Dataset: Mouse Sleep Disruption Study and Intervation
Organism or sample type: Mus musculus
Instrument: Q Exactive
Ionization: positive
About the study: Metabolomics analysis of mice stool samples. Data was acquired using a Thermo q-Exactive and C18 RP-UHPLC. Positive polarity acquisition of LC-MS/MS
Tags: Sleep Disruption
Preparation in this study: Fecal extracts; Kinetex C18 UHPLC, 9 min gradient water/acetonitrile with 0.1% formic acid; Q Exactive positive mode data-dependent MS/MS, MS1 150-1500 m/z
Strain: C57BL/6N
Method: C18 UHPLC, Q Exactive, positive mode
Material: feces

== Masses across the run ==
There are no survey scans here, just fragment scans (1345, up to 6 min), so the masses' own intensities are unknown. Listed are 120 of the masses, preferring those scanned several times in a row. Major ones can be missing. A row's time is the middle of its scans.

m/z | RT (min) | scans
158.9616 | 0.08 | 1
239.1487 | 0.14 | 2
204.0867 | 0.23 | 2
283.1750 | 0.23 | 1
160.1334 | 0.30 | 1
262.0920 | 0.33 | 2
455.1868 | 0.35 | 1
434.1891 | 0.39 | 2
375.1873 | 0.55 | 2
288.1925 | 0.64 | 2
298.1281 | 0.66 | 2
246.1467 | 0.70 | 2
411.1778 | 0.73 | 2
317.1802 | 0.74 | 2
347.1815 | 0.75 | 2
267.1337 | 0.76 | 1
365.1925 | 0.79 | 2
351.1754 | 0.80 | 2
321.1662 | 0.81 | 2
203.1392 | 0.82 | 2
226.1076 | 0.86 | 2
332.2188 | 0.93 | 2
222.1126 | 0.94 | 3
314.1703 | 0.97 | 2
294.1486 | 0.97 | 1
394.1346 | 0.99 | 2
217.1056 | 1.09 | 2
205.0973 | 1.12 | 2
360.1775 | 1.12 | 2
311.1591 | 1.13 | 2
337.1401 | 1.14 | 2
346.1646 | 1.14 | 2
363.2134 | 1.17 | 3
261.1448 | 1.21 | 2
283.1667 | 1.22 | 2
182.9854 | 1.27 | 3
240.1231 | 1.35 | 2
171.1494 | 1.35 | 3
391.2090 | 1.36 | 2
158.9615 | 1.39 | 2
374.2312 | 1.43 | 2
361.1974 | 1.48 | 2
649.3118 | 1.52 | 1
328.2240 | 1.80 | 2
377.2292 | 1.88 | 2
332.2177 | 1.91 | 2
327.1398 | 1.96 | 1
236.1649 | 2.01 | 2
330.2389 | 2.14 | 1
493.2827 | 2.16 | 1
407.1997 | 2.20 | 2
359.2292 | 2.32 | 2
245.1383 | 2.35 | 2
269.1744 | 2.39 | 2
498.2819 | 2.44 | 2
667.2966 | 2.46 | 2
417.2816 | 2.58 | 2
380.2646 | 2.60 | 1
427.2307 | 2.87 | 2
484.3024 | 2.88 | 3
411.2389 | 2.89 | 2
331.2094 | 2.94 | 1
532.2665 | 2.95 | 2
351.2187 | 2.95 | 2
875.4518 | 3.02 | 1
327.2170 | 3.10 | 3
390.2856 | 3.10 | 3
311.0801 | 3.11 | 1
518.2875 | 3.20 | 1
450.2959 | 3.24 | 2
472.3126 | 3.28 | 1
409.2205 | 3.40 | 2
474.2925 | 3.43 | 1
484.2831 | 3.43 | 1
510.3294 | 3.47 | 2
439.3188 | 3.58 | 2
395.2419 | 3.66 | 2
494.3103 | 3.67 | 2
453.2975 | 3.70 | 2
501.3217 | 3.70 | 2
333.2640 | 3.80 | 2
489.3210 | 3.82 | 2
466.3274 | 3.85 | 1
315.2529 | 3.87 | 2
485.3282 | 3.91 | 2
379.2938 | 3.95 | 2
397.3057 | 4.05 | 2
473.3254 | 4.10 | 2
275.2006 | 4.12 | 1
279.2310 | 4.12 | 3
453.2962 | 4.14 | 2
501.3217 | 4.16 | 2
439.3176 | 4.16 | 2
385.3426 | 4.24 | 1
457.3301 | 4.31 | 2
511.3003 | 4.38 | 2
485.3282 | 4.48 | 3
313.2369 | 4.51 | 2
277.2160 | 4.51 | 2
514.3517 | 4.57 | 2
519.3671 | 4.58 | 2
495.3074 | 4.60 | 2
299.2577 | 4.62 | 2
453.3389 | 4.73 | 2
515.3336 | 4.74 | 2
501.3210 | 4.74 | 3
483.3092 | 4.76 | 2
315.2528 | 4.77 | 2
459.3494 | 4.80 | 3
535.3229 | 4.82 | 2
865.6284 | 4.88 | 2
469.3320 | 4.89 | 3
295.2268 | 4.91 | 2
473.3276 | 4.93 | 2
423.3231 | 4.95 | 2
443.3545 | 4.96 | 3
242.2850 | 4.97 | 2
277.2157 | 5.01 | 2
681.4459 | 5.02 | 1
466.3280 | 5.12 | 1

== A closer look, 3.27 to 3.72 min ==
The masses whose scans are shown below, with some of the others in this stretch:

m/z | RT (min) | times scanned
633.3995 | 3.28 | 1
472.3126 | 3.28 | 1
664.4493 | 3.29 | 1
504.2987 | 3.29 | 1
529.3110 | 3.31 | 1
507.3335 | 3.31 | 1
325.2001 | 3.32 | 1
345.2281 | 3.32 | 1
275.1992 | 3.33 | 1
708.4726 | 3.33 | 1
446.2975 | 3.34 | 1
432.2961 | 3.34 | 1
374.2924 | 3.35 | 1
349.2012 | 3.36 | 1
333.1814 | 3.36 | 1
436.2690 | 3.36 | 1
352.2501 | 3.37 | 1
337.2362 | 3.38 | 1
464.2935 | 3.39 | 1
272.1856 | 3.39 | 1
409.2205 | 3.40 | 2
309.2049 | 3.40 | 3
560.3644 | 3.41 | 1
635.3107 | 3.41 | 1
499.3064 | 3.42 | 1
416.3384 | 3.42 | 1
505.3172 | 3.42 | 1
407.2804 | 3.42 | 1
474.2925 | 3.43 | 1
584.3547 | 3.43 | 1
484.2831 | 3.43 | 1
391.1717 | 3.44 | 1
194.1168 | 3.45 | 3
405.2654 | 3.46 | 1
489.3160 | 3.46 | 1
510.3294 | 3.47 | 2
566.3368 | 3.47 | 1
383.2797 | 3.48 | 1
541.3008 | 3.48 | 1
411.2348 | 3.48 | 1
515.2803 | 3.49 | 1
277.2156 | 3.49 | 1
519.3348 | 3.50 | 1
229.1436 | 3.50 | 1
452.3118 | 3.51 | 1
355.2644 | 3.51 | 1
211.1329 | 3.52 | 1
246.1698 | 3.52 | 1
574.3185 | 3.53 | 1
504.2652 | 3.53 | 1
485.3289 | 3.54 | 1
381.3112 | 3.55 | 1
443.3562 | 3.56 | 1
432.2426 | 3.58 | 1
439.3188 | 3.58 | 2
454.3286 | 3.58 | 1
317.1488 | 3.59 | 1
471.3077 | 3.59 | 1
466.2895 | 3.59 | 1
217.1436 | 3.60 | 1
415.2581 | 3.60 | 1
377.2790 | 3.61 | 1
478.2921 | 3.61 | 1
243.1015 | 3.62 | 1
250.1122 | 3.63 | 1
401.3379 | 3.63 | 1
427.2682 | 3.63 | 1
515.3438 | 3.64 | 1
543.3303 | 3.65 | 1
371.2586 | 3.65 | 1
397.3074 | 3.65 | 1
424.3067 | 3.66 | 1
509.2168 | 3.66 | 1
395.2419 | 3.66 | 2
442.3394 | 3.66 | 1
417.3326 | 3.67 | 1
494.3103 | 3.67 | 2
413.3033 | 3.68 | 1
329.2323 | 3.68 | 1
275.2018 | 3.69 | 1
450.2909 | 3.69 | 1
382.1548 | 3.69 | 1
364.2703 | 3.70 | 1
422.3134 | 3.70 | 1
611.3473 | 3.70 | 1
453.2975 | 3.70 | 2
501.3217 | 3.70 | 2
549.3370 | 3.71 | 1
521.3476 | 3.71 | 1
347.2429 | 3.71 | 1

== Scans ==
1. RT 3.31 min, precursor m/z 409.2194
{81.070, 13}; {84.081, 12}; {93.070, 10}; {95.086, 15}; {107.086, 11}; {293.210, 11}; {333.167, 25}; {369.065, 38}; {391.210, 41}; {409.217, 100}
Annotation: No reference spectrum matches. No confident formula. Losses from the precursor: H2O to 391.210. Low-mass fragments fit 107.086 C8H11+, 95.086 C7H11+, 93.070 C7H9+, 84.081 C5H10N+, 81.070 C6H9+. Often a marker: 84.081 (lysine or pipecolate immonium); isomers are possible.

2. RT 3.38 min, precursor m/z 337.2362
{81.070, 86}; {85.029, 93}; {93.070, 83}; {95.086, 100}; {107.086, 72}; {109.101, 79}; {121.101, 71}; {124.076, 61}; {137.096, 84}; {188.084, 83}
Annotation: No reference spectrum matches. No confident formula. Low-mass fragments fit 109.101 C8H13+, 107.086 C8H11+, 95.086 C7H11+, 93.070 C7H9+, 85.029 C4H5O2+, 81.070 C6H9+.

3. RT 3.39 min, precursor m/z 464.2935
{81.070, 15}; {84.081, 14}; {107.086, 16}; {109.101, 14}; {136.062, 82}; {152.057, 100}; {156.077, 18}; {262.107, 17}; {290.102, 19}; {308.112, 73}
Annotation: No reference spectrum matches. No confident formula. Low-mass fragments fit 109.101 C8H13+, 107.086 C8H11+, 84.081 C5H10N+, 81.070 C6H9+.

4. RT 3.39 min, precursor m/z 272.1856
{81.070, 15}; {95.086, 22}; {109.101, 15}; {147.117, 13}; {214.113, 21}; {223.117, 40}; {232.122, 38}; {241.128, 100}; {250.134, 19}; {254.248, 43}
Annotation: Likely formula C14H22O4 ([M+NH4]+, ion C14H26NO4+). Some main peaks are unassigned, so the spectrum may be mixed.

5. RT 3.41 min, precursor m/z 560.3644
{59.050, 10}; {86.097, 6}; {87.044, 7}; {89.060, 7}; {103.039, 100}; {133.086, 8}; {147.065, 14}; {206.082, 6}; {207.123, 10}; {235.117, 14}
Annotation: Likely formula C25H50O12 ([M+NH4]+, ion C25H54NO12+). Likely class: Carboxylic acids and derivatives.
Possible structures for C25H50O12 [M+NH4]+ (probability):
COCCOCCOCCOCCOCCOCCOCCOCCOCCOCC(=O)OC(C)(C)C (50%)
other (50%)
Annotated peaks:
m/z 235.117 C10H19O6+
m/z 207.123 C9H19O5+
m/z 206.082 C11H12NO3+
m/z 147.065 C6H11O4+
m/z 133.086 C6H13O3+
m/z 103.039 C4H7O3+
m/z 89.060 C4H9O2+
m/z 87.044 C4H7O2+
m/z 59.050 C3H7O+

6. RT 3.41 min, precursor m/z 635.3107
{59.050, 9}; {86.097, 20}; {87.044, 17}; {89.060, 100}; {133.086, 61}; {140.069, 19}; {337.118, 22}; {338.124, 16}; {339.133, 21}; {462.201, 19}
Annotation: Likely formula C34H42N4O8 ([M+H]+, ion C34H43N4O8+). A better scan would help confirm this.
Annotated peaks:
m/z 462.201 C26H28N3O5+
m/z 339.133 C19H19N2O4+
m/z 338.124 C16H20NO7+
m/z 337.118 C19H17N2O4+
m/z 140.069 C5H8N4O+•
m/z 87.044 C4H7O2+
m/z 86.097 C5H12N+
m/z 59.050 C3H7O+

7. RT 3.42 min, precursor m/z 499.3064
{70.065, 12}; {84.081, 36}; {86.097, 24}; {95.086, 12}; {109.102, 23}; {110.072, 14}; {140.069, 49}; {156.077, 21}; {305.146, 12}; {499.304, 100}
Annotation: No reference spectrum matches. No confident formula. Low-mass fragments fit 156.077 C6H10N3O2+, 109.102 C8H13+, 95.086 C7H11+, 86.097 C5H12N+, 84.081 C5H10N+, 70.065 C4H8N+. Often a marker: 86.097 (leucine or isoleucine immonium), 84.081 (lysine or pipecolate immonium), 70.065 (proline immonium); isomers are possible.

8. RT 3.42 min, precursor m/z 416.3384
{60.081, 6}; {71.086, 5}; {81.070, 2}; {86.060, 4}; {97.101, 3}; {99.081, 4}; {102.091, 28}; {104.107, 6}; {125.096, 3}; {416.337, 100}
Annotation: Tentative composition C23H46NO5+.
Annotated peaks:
m/z 416.337 C23H46NO5+ (precursor)
m/z 125.096 C8H13O+
m/z 104.107 C5H14NO+
m/z 102.091 C5H12NO+
m/z 99.081 C6H11O+
m/z 97.101 C7H13+
m/z 86.060 C4H8NO+
m/z 81.070 C6H9+
m/z 71.086 C5H11+
m/z 60.081 C3H10N+

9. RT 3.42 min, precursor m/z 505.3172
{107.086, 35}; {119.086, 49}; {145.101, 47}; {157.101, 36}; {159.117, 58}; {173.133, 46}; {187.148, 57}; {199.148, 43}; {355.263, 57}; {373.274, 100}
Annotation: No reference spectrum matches. No confident formula. Losses from the precursor: C5H8O4 to 373.274. Low-mass fragments fit 173.133 C13H17+, 159.117 C12H15+, 157.101 C12H13+, 145.101 C11H13+, 119.086 C9H11+, 107.086 C8H11+.

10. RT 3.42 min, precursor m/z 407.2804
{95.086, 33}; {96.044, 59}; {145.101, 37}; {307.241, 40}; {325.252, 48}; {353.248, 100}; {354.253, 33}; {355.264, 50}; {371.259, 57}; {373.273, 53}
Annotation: Tentatively 3-alpha-7-beta-12-keto, CC(CCC(=O)O)C1CCC2C3C(O)CC4CC(O)CCC4(C)C3CC(=O)C12C or a related isomer (C24H38O5, [M+H]+). Likely class: Steroids and steroid derivatives.
Possible structures for C24H38O5 [M+H]+ (probability):
3-alpha-7-beta-12-keto, CC(CCC(=O)O)C1CCC2C3C(O)CC4CC(O)CCC4(C)C3CC(=O)C12C (20%)
CC(CCC(=O)O)C1CCC2C3C(=O)CC4CC(O)CCC4(C)C3C(O)CC12C (6%)
3alpha,12beta-Dihydroxy-11-oxo-5beta-cholan-24-oic Acid, CC(CCC(=O)O)C1CCC2C3CCC4CC(O)CCC4(C)C3C(=O)C(O)C12C (4%)
other (70%)
Annotated peaks:
m/z 371.259 C24H35O3+ (loss of 2 H2O)
m/z 353.248 C24H33O2+ (loss of 3 H2O)
m/z 325.252 C23H33O+
m/z 307.241 C23H31+
m/z 145.101 C11H13+
m/z 95.086 C7H11+

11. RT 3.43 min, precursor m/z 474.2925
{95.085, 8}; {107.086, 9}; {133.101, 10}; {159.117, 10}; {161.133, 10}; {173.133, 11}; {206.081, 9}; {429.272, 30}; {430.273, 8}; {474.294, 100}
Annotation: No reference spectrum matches. No confident formula. Losses from the precursor: CH3NO to 429.272. Low-mass fragments fit 173.133 C13H17+, 161.133 C12H17+, 159.117 C12H15+, 133.101 C10H13+, 107.086 C8H11+, 95.085 C7H11+.

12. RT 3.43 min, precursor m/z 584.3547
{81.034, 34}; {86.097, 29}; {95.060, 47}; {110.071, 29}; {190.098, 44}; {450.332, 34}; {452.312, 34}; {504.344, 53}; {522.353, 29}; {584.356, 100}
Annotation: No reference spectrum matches. Tentative formulas, best first: C29H50N3O9+, score 0.38. Losses from the precursor: C5H8O4 to 452.312. Low-mass fragments fit 95.060 C5H7N2+, 86.097 C5H12N+, 81.034 C5H5O+. Often a marker: 86.097 (leucine or isoleucine immonium); isomers are possible.

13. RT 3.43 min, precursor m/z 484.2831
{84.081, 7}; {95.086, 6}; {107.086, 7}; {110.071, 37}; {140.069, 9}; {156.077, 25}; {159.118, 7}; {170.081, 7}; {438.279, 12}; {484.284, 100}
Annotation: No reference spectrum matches. No confident formula. Losses from the precursor: CH2O2 to 438.279. Low-mass fragments fit 159.118 C12H15+, 107.086 C8H11+, 95.086 C7H11+, 84.081 C5H10N+. Often a marker: 84.081 (lysine or pipecolate immonium); isomers are possible.

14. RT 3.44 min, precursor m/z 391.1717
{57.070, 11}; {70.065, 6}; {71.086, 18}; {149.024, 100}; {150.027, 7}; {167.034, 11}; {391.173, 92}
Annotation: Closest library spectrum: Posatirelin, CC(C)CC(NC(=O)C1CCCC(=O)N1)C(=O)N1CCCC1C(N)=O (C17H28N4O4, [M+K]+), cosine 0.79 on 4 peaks; too weak to name it. Tentative formulas, best first: C16H27N2O9+, score 0.63. The first would be C16H26N2O9 as [M+H]+. Assuming C16H27N2O9+: fragments: 167.034 C8H7O4+, 149.024 C8H5O3+, 71.086 C5H11+, 70.065 C4H8N+, 57.070 C4H9+.

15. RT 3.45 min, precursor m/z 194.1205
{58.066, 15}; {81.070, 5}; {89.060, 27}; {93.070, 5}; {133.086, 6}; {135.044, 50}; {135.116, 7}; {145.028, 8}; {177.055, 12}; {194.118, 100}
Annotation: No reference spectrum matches. No confident formula. Low-mass fragments fit 89.060 C4H9O2+, 58.066 C3H8N+. Often a marker: 89.060 (polyethylene glycol unit); isomers are possible.

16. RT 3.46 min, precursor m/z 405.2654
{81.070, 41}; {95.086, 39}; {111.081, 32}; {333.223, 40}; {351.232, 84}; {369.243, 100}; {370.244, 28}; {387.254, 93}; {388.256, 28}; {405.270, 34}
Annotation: Tentative composition C24H37O5+. Likely class: Steroids and steroid derivatives.
Annotated peaks:
m/z 387.254 C24H35O4+ (loss of H2O)
m/z 369.243 C24H33O3+ (loss of 2 H2O)
m/z 351.232 C24H31O2+ (loss of 3 H2O)
m/z 333.223 C24H29O+
m/z 111.081 C7H11O+
m/z 95.086 C7H11+
m/z 81.070 C6H9+

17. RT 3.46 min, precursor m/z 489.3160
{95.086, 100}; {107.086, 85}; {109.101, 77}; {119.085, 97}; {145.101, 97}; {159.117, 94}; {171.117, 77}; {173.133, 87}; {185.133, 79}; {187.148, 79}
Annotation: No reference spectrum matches. Tentative formulas, best first: C24H45N2O8+, score 0.16. Low-mass fragments fit 173.133 C13H17+, 171.117 C13H15+, 159.117 C12H15+, 145.101 C11H13+, 119.085 C9H11+, 109.101 C8H13+, 107.086 C8H11+, 95.086 C7H11+.

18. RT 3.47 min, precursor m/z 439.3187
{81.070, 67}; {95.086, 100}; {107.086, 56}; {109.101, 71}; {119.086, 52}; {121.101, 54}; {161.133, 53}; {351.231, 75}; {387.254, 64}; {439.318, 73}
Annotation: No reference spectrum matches. No confident formula. Low-mass fragments fit 161.133 C12H17+, 119.086 C9H11+, 109.101 C8H13+, 107.086 C8H11+, 95.086 C7H11+, 81.070 C6H9+.

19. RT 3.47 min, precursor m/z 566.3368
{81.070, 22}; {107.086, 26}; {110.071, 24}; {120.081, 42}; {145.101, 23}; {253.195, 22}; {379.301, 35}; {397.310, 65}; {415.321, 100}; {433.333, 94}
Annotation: Tentative composition C27H52NO9S+.
Annotated peaks:
m/z 433.333 C24H49O4S+
m/z 253.195 C19H25+
m/z 145.101 C11H13+
m/z 107.086 C8H11+
m/z 81.070 C6H9+

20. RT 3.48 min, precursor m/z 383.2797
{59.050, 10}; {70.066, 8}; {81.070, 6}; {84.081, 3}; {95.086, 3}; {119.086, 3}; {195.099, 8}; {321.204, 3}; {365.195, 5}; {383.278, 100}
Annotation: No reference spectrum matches. No confident formula. Low-mass fragments fit 119.086 C9H11+, 95.086 C7H11+, 84.081 C5H10N+, 81.070 C6H9+, 70.066 C4H8N+, 59.050 C3H7O+. Often a marker: 84.081 (lysine or pipecolate immonium), 70.066 (proline immonium); isomers are possible.

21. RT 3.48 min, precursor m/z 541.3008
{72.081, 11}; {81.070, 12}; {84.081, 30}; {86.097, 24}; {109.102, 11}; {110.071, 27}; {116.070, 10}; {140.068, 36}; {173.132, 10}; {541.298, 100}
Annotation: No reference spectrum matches. No confident formula. Low-mass fragments fit 173.132 C13H17+, 116.070 C5H10NO2+, 109.102 C8H13+, 86.097 C5H12N+, 84.081 C5H10N+, 81.070 C6H9+, 72.081 C4H10N+. Often a marker: 86.097 (leucine or isoleucine immonium), 84.081 (lysine or pipecolate immonium); isomers are possible.

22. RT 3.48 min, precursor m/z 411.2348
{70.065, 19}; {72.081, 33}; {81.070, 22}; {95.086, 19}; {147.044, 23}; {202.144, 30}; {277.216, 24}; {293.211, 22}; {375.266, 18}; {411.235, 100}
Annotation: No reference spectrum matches. No confident formula. Low-mass fragments fit 95.086 C7H11+, 81.070 C6H9+, 72.081 C4H10N+, 70.065 C4H8N+. Often a marker: 70.065 (proline immonium); isomers are possible.

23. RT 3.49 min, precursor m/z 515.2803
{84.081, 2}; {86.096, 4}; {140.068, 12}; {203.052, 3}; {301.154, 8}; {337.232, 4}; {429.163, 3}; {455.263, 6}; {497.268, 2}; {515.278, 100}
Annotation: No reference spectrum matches. No confident formula. Low-mass fragments fit 86.096 C5H12N+, 84.081 C5H10N+. Often a marker: 86.096 (leucine or isoleucine immonium), 84.081 (lysine or pipecolate immonium); isomers are possible.

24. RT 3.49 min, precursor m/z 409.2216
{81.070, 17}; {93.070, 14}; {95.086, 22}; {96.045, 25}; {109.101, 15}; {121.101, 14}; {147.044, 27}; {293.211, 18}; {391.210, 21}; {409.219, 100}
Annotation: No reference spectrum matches. Tentative formulas, best first: C21H30N4NaO3+, score 0.11. Losses from the precursor: H2O to 391.210. Low-mass fragments fit 109.101 C8H13+, 95.086 C7H11+, 93.070 C7H9+, 81.070 C6H9+.

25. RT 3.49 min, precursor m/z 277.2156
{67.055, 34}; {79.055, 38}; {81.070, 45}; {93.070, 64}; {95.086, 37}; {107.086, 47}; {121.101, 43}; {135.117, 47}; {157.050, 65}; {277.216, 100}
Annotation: The ion is C18H29O2+.
Annotated peaks:
m/z 277.216 C18H29O2+ (precursor)
m/z 135.117 C10H15+
m/z 107.086 C8H11+
m/z 95.086 C7H11+
m/z 93.070 C7H9+
m/z 81.070 C6H9+
m/z 79.055 C6H7+
m/z 67.055 C5H7+

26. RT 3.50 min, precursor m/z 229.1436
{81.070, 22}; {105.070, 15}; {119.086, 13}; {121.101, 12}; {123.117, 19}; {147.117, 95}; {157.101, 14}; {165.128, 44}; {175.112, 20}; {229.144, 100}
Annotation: Tentative: FA 12:2;O2 (C12H20O4, [M+H]+). (fatty acid).
Annotated peaks:
m/z 229.144 C12H21O4+ (precursor)
m/z 175.112 C12H15O+ (loss of 3 H2O)
m/z 165.128 C11H17O+ (loss of CH2O2 + H2O)
m/z 157.101 C12H13+
m/z 147.117 C11H15+
m/z 123.117 C9H15+
m/z 119.086 C9H11+
m/z 105.070 C8H9+
m/z 81.070 C6H9+

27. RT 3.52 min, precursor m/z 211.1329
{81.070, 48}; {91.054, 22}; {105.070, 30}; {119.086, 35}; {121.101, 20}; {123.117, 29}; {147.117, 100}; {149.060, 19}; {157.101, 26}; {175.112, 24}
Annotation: Elutes with scan 26, and together they fit one molecule, C12H20O4, as [M+H]+ there and [M+H-H2O]+ here. Tentatively the lipid FA 12:2;O2 (C12H20O4, [M+H-H2O]+).
Annotated peaks:
m/z 175.112 C12H15O+ (loss of 2 H2O)
m/z 157.101 C12H13+ (loss of 3 H2O)
m/z 149.060 C9H9O2+
m/z 147.117 C11H15+ (loss of CH2O2 + H2O)
m/z 123.117 C9H15+ (loss of C3H4O3)
m/z 119.086 C9H11+ (loss of C3H8O3)
m/z 105.070 C8H9+
m/z 91.054 C7H7+
m/z 81.070 C6H9+

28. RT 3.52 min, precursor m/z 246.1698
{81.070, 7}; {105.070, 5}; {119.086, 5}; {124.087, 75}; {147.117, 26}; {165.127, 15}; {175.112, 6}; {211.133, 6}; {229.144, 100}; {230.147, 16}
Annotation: Comes out with scan 26, and the two masses fit one molecule, C12H20O4, as [M+H]+ there and [M+NH4]+ here. Tentatively the lipid FA 12:2;O2 (C12H20O4, [M+NH4]+).
Annotated peaks:
m/z 229.144 C12H21O4+ (loss of NH3)
m/z 211.133 C12H19O3+ (loss of H2O + NH3)
m/z 175.112 C12H15O+
m/z 165.127 C11H17O+
m/z 147.117 C11H15+
m/z 119.086 C9H11+
m/z 105.070 C8H9+
m/z 81.070 C6H9+

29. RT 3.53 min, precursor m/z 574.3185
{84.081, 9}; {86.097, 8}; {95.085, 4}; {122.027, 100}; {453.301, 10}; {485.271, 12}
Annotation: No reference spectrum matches. Tentative formulas, best first: C32H48NO6S+, score 0.14. Low-mass fragments fit 86.097 C5H12N+, 84.081 C5H10N+.

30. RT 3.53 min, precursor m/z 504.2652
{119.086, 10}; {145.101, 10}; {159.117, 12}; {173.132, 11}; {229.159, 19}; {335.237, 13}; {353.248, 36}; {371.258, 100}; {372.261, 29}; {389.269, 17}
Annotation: The ion is C24H42NO8S+.

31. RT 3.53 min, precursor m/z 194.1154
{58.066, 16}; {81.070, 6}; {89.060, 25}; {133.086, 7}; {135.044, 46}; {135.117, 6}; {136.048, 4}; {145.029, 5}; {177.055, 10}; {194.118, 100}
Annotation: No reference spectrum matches. No confident formula. Low-mass fragments fit 89.060 C4H9O2+, 81.070 C6H9+, 58.066 C3H8N+. Often a marker: 89.060 (polyethylene glycol unit); isomers are possible.

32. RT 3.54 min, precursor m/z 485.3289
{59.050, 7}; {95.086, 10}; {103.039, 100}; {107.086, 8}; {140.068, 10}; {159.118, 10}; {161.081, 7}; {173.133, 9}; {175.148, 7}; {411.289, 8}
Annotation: Tentative composition C30H45O5+. A better scan would help confirm this.
Annotated peaks:
m/z 411.289 C27H39O3+ (loss of C3H6O2)
m/z 175.148 C13H19+
m/z 173.133 C13H17+
m/z 161.081 C7H13O4+
m/z 159.118 C12H15+
m/z 107.086 C8H11+
m/z 103.039 C4H7O3+
m/z 95.086 C7H11+
m/z 59.050 C3H7O+

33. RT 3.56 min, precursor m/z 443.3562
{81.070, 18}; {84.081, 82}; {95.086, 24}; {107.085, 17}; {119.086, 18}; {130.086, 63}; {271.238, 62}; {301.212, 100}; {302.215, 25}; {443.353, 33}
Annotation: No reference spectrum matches. No confident formula. Low-mass fragments fit 119.086 C9H11+, 107.085 C8H11+, 95.086 C7H11+, 84.081 C5H10N+, 81.070 C6H9+. Often a marker: 84.081 (lysine or pipecolate immonium); isomers are possible.

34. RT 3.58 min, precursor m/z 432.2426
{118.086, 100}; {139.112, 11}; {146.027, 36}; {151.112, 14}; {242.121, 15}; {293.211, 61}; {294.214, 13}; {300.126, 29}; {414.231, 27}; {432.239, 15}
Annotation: Tentative composition C21H38NO6S+. A better scan would help confirm this.
Annotated peaks:
m/z 432.239 C21H38NO6S+ (precursor)
m/z 414.231 C21H36NO5S+ (loss of H2O)
m/z 300.126 C14H22NO4S+
m/z 293.211 C18H29O3+
m/z 242.121 C12H20NO2S+
m/z 151.112 C10H15O+
m/z 146.027 C5H8NO2S+
m/z 139.112 C9H15O+
m/z 118.086 C5H12NO2+

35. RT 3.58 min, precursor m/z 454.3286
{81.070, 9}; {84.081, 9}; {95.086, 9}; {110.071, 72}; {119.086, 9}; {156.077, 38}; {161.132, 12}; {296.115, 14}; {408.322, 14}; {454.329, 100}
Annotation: Best formula C24H43N3O5 as [M+H]+; not identified further.
Annotated peaks:
m/z 454.329 C24H44N3O5+ (precursor)
m/z 408.322 C23H42N3O3+ (loss of CH2O2)
m/z 161.132 C12H17+
m/z 156.077 C6H10N3O2+
m/z 119.086 C9H11+
m/z 110.071 C5H8N3+
m/z 95.086 C7H11+
m/z 84.081 C5H10N+
m/z 81.070 C6H9+

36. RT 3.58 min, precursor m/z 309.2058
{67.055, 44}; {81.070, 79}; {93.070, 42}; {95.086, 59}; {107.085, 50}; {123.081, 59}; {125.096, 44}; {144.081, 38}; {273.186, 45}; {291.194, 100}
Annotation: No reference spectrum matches. No confident formula. Losses from the precursor: H2O to 291.194, 2 H2O to 273.186. Low-mass fragments fit 144.081 C10H10N+, 123.081 C8H11O+, 107.085 C8H11+, 95.086 C7H11+, 93.070 C7H9+, 81.070 C6H9+, 67.055 C5H7+.

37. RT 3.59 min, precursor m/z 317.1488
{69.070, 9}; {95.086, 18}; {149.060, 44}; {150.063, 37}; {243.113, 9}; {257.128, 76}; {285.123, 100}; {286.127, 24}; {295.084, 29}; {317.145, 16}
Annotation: Tentative composition C17H21N2O4+. A better scan would help confirm this.
Possible structures for C17H20N2O4 [M+H]+ (probability):
CCC1=C(C)C(=O)NC1=Cc1[nH]c(C=O)c(CCC(=O)O)c1C (in silico) (8%)
CCC1=C(C)C(=Cc2[nH]c(C=O)c(CCC(=O)O)c2C)NC1=O (in silico) (4%)
other (88%)
Annotated peaks:
m/z 285.123 C16H17N2O3+ (loss of CH4O)
m/z 257.128 C15H17N2O2+ (loss of C2H4O2)
m/z 243.113 C14H15N2O2+ (loss of C3H6O2)
m/z 149.060 C9H9O2+
m/z 95.086 C7H11+
m/z 69.070 C5H9+

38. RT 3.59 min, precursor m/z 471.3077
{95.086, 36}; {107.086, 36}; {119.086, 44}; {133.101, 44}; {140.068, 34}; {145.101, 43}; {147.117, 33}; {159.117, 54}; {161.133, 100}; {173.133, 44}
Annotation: Likely formula C29H42O5 ([M+H]+, ion C29H43O5+).
Annotated peaks:
m/z 173.133 C13H17+
m/z 161.133 C12H17+
m/z 159.117 C12H15+
m/z 147.117 C11H15+
m/z 145.101 C11H13+
m/z 133.101 C10H13+
m/z 119.086 C9H11+
m/z 107.086 C8H11+
m/z 95.086 C7H11+

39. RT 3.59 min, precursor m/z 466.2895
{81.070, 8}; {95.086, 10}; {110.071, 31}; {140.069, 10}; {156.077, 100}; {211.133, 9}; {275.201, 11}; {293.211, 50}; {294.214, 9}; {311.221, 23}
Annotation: Tentative composition C24H40N3O6+.
Annotated peaks:
m/z 311.221 C18H31O4+
m/z 293.211 C18H29O3+
m/z 275.201 C18H27O2+
m/z 211.133 C12H19O3+
m/z 156.077 C6H10N3O2+
m/z 110.071 C5H8N3+
m/z 95.086 C7H11+
m/z 81.070 C6H9+

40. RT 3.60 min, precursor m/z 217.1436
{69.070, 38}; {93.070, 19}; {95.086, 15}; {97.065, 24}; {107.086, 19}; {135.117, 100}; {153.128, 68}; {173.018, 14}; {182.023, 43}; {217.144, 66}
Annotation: Tentatively Undecanedioic acid, O=C(O)CCCCCCCCCC(=O)O (C11H20O4, [M+H]+).
Possible structures for C11H20O4 [M+H]+ (probability):
Undecanedioic acid, O=C(O)CCCCCCCCCC(=O)O (64%)
other (36%)
Annotated peaks:
m/z 217.144 C11H21O4+ (precursor)
m/z 153.128 C10H17O+ (loss of CH2O2 + H2O)
m/z 135.117 C10H15+
m/z 107.086 C8H11+
m/z 97.065 C6H9O+
m/z 95.086 C7H11+
m/z 93.070 C7H9+
m/z 69.070 C5H9+

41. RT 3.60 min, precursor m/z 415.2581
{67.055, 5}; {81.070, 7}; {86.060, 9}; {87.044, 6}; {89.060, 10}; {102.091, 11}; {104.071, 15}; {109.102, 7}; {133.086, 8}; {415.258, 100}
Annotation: Tentative composition C24H35N2O4+. A better scan would help confirm this.
Annotated peaks:
m/z 415.258 C24H35N2O4+ (precursor)
m/z 109.102 C8H13+
m/z 104.071 C4H10NO2+
m/z 102.091 C5H12NO+
m/z 87.044 C4H7O2+
m/z 86.060 C4H8NO+
m/z 81.070 C6H9+
m/z 67.055 C5H7+

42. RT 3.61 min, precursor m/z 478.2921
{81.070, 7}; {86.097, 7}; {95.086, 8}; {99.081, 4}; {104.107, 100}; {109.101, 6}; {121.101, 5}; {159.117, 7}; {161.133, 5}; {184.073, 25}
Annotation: Tentatively the lipid LPC 15:2 (C23H44NO7P, [M+H]+). A better scan would help confirm this.
Annotated peaks:
m/z 184.073 C5H15NO4P+
m/z 161.133 C12H17+
m/z 159.117 C12H15+
m/z 109.101 C8H13+
m/z 104.107 C5H14NO+
m/z 99.081 C6H11O+
m/z 95.086 C7H11+
m/z 86.097 C5H12N+
m/z 81.070 C6H9+

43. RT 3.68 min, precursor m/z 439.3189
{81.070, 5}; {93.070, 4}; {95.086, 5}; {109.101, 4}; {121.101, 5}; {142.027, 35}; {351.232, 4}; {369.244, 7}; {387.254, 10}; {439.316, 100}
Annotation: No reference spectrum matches. No confident formula. Low-mass fragments fit 109.101 C8H13+, 95.086 C7H11+, 93.070 C7H9+, 81.070 C6H9+.

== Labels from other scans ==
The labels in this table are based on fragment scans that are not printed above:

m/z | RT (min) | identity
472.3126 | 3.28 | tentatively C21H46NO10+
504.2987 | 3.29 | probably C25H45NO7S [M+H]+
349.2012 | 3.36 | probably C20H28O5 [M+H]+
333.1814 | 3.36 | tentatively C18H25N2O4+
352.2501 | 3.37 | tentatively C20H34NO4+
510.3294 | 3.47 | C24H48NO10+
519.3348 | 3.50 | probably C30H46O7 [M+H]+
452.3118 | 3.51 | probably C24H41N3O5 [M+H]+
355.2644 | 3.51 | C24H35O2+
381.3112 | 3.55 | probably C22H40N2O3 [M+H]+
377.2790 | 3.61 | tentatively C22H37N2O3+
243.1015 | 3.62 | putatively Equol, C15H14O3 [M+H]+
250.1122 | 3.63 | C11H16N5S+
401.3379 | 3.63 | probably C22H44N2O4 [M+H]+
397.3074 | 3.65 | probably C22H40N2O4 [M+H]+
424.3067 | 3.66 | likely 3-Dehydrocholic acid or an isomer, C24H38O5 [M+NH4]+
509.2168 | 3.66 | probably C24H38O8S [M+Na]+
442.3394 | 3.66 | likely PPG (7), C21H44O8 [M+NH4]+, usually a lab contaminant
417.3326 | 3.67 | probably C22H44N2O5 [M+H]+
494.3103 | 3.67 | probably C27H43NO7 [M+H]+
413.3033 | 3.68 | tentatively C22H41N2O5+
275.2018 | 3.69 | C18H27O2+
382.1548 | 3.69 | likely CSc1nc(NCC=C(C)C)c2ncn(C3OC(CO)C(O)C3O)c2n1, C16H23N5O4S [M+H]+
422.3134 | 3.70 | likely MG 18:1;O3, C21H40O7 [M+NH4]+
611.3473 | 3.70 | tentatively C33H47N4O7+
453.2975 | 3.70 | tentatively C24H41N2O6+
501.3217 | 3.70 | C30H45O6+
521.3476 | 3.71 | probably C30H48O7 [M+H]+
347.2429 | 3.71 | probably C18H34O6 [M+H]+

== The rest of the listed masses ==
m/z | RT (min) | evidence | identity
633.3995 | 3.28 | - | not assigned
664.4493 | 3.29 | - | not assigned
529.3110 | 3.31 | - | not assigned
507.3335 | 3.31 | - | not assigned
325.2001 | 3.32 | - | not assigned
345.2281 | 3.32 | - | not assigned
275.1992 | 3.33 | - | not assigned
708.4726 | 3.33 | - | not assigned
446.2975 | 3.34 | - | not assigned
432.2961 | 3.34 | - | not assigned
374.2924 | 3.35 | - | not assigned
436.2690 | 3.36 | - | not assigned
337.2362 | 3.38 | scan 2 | not assigned
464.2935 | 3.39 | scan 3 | not assigned
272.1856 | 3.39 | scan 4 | probably C14H22O4 [M+NH4]+ (the spectrum may be mixed)
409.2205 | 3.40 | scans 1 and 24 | not assigned
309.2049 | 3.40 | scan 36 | not assigned
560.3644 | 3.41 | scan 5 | probably C25H50O12 [M+NH4]+
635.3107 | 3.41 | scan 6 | probably C34H42N4O8 [M+H]+
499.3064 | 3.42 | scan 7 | not assigned
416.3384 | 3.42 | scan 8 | tentatively C23H46NO5+
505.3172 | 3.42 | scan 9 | not assigned
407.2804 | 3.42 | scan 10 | tentatively 3-alpha-7-beta-12-keto or an isomer, C24H38O5 [M+H]+
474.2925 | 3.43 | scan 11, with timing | probably [M+Na]+ of the molecule that gives 452.3118 (C24H41N3O5)
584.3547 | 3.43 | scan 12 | not assigned
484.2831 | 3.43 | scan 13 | not assigned
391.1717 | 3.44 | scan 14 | not assigned
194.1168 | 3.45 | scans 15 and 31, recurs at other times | not assigned (perhaps background, or a peak's tail)
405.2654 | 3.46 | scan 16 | tentatively C24H37O5+
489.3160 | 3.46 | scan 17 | not assigned
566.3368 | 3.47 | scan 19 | tentatively C27H52NO9S+
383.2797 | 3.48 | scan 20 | not assigned
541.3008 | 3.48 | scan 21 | not assigned
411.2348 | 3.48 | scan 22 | not assigned
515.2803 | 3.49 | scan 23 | not assigned
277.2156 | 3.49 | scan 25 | C18H29O2+
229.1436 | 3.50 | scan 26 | tentatively FA 12:2;O2 or an isomer, C12H20O4 [M+H]+
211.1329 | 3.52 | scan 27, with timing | probably [M+H-H2O]+ of the molecule that gives 229.1436 (tentatively FA 12:2;O2 or an isomer)
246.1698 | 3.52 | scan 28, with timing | probably [M+NH4]+ of the molecule that gives 229.1436 (tentatively FA 12:2;O2 or an isomer)
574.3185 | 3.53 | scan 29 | not assigned
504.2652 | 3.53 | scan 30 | probably C24H42NO8S+
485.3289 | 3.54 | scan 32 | tentatively C30H45O5+
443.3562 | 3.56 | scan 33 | not assigned
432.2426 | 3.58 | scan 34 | tentatively C21H38NO6S+
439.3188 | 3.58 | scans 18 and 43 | not assigned
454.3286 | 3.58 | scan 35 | probably C24H43N3O5 [M+H]+
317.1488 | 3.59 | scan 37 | tentatively C17H21N2O4+
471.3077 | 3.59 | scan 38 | probably C29H42O5 [M+H]+
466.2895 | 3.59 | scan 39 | tentatively C24H40N3O6+
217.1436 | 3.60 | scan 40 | tentatively Undecanedioic acid, C11H20O4 [M+H]+
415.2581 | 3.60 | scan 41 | tentatively C24H35N2O4+
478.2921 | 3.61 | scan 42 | tentatively LPC 15:2, C23H44NO7P [M+H]+
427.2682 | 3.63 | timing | probably [M+Na]+ of the molecule that gives 422.3134 (likely MG 18:1;O3)
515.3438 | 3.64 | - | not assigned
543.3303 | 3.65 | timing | probably [M+Na]+ of the molecule that gives 521.3476 (C30H48O7)
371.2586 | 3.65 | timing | probably [M+H-2H2O]+ of the molecule that gives 424.3067 (likely 3-Dehydrocholic acid or an isomer)
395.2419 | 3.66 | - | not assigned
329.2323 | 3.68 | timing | probably [M+H-H2O]+ of the molecule that gives 347.2429 (C18H34O6)
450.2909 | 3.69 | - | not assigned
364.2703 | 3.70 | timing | probably [M+NH4]+ of the molecule that gives 347.2429 (C18H34O6)
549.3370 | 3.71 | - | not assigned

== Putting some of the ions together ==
- At 3.50 min, 3 masses probably come from one molecule, tentatively FA 12:2;O2 or an isomer (C12H20O4): 229.1436 [M+H]+, 246.1698 [M+NH4]+ and 211.1329 [M+H-H2O]+.
- At 3.51 min, 2 masses probably come from one molecule, C24H41N3O5: 452.3118 [M+H]+ and 474.2925 [M+Na]+.
- At 3.66 min, 2 masses probably come from one molecule, likely 3-Dehydrocholic acid or an isomer (C24H38O5): 424.3067 [M+NH4]+ and 371.2586 [M+H-2H2O]+.
- At 3.70 min, 2 masses probably come from one molecule, likely MG 18:1;O3 (C21H40O7): 422.3134 [M+NH4]+ and 427.2682 [M+Na]+.
- At 3.71 min, 2 masses probably come from one molecule, C30H48O7: 521.3476 [M+H]+ and 543.3303 [M+Na]+.
- At 3.71 min, 3 masses probably come from one molecule, C18H34O6: 347.2429 [M+H]+, 364.2703 [M+NH4]+ and 329.2323 [M+H-H2O]+.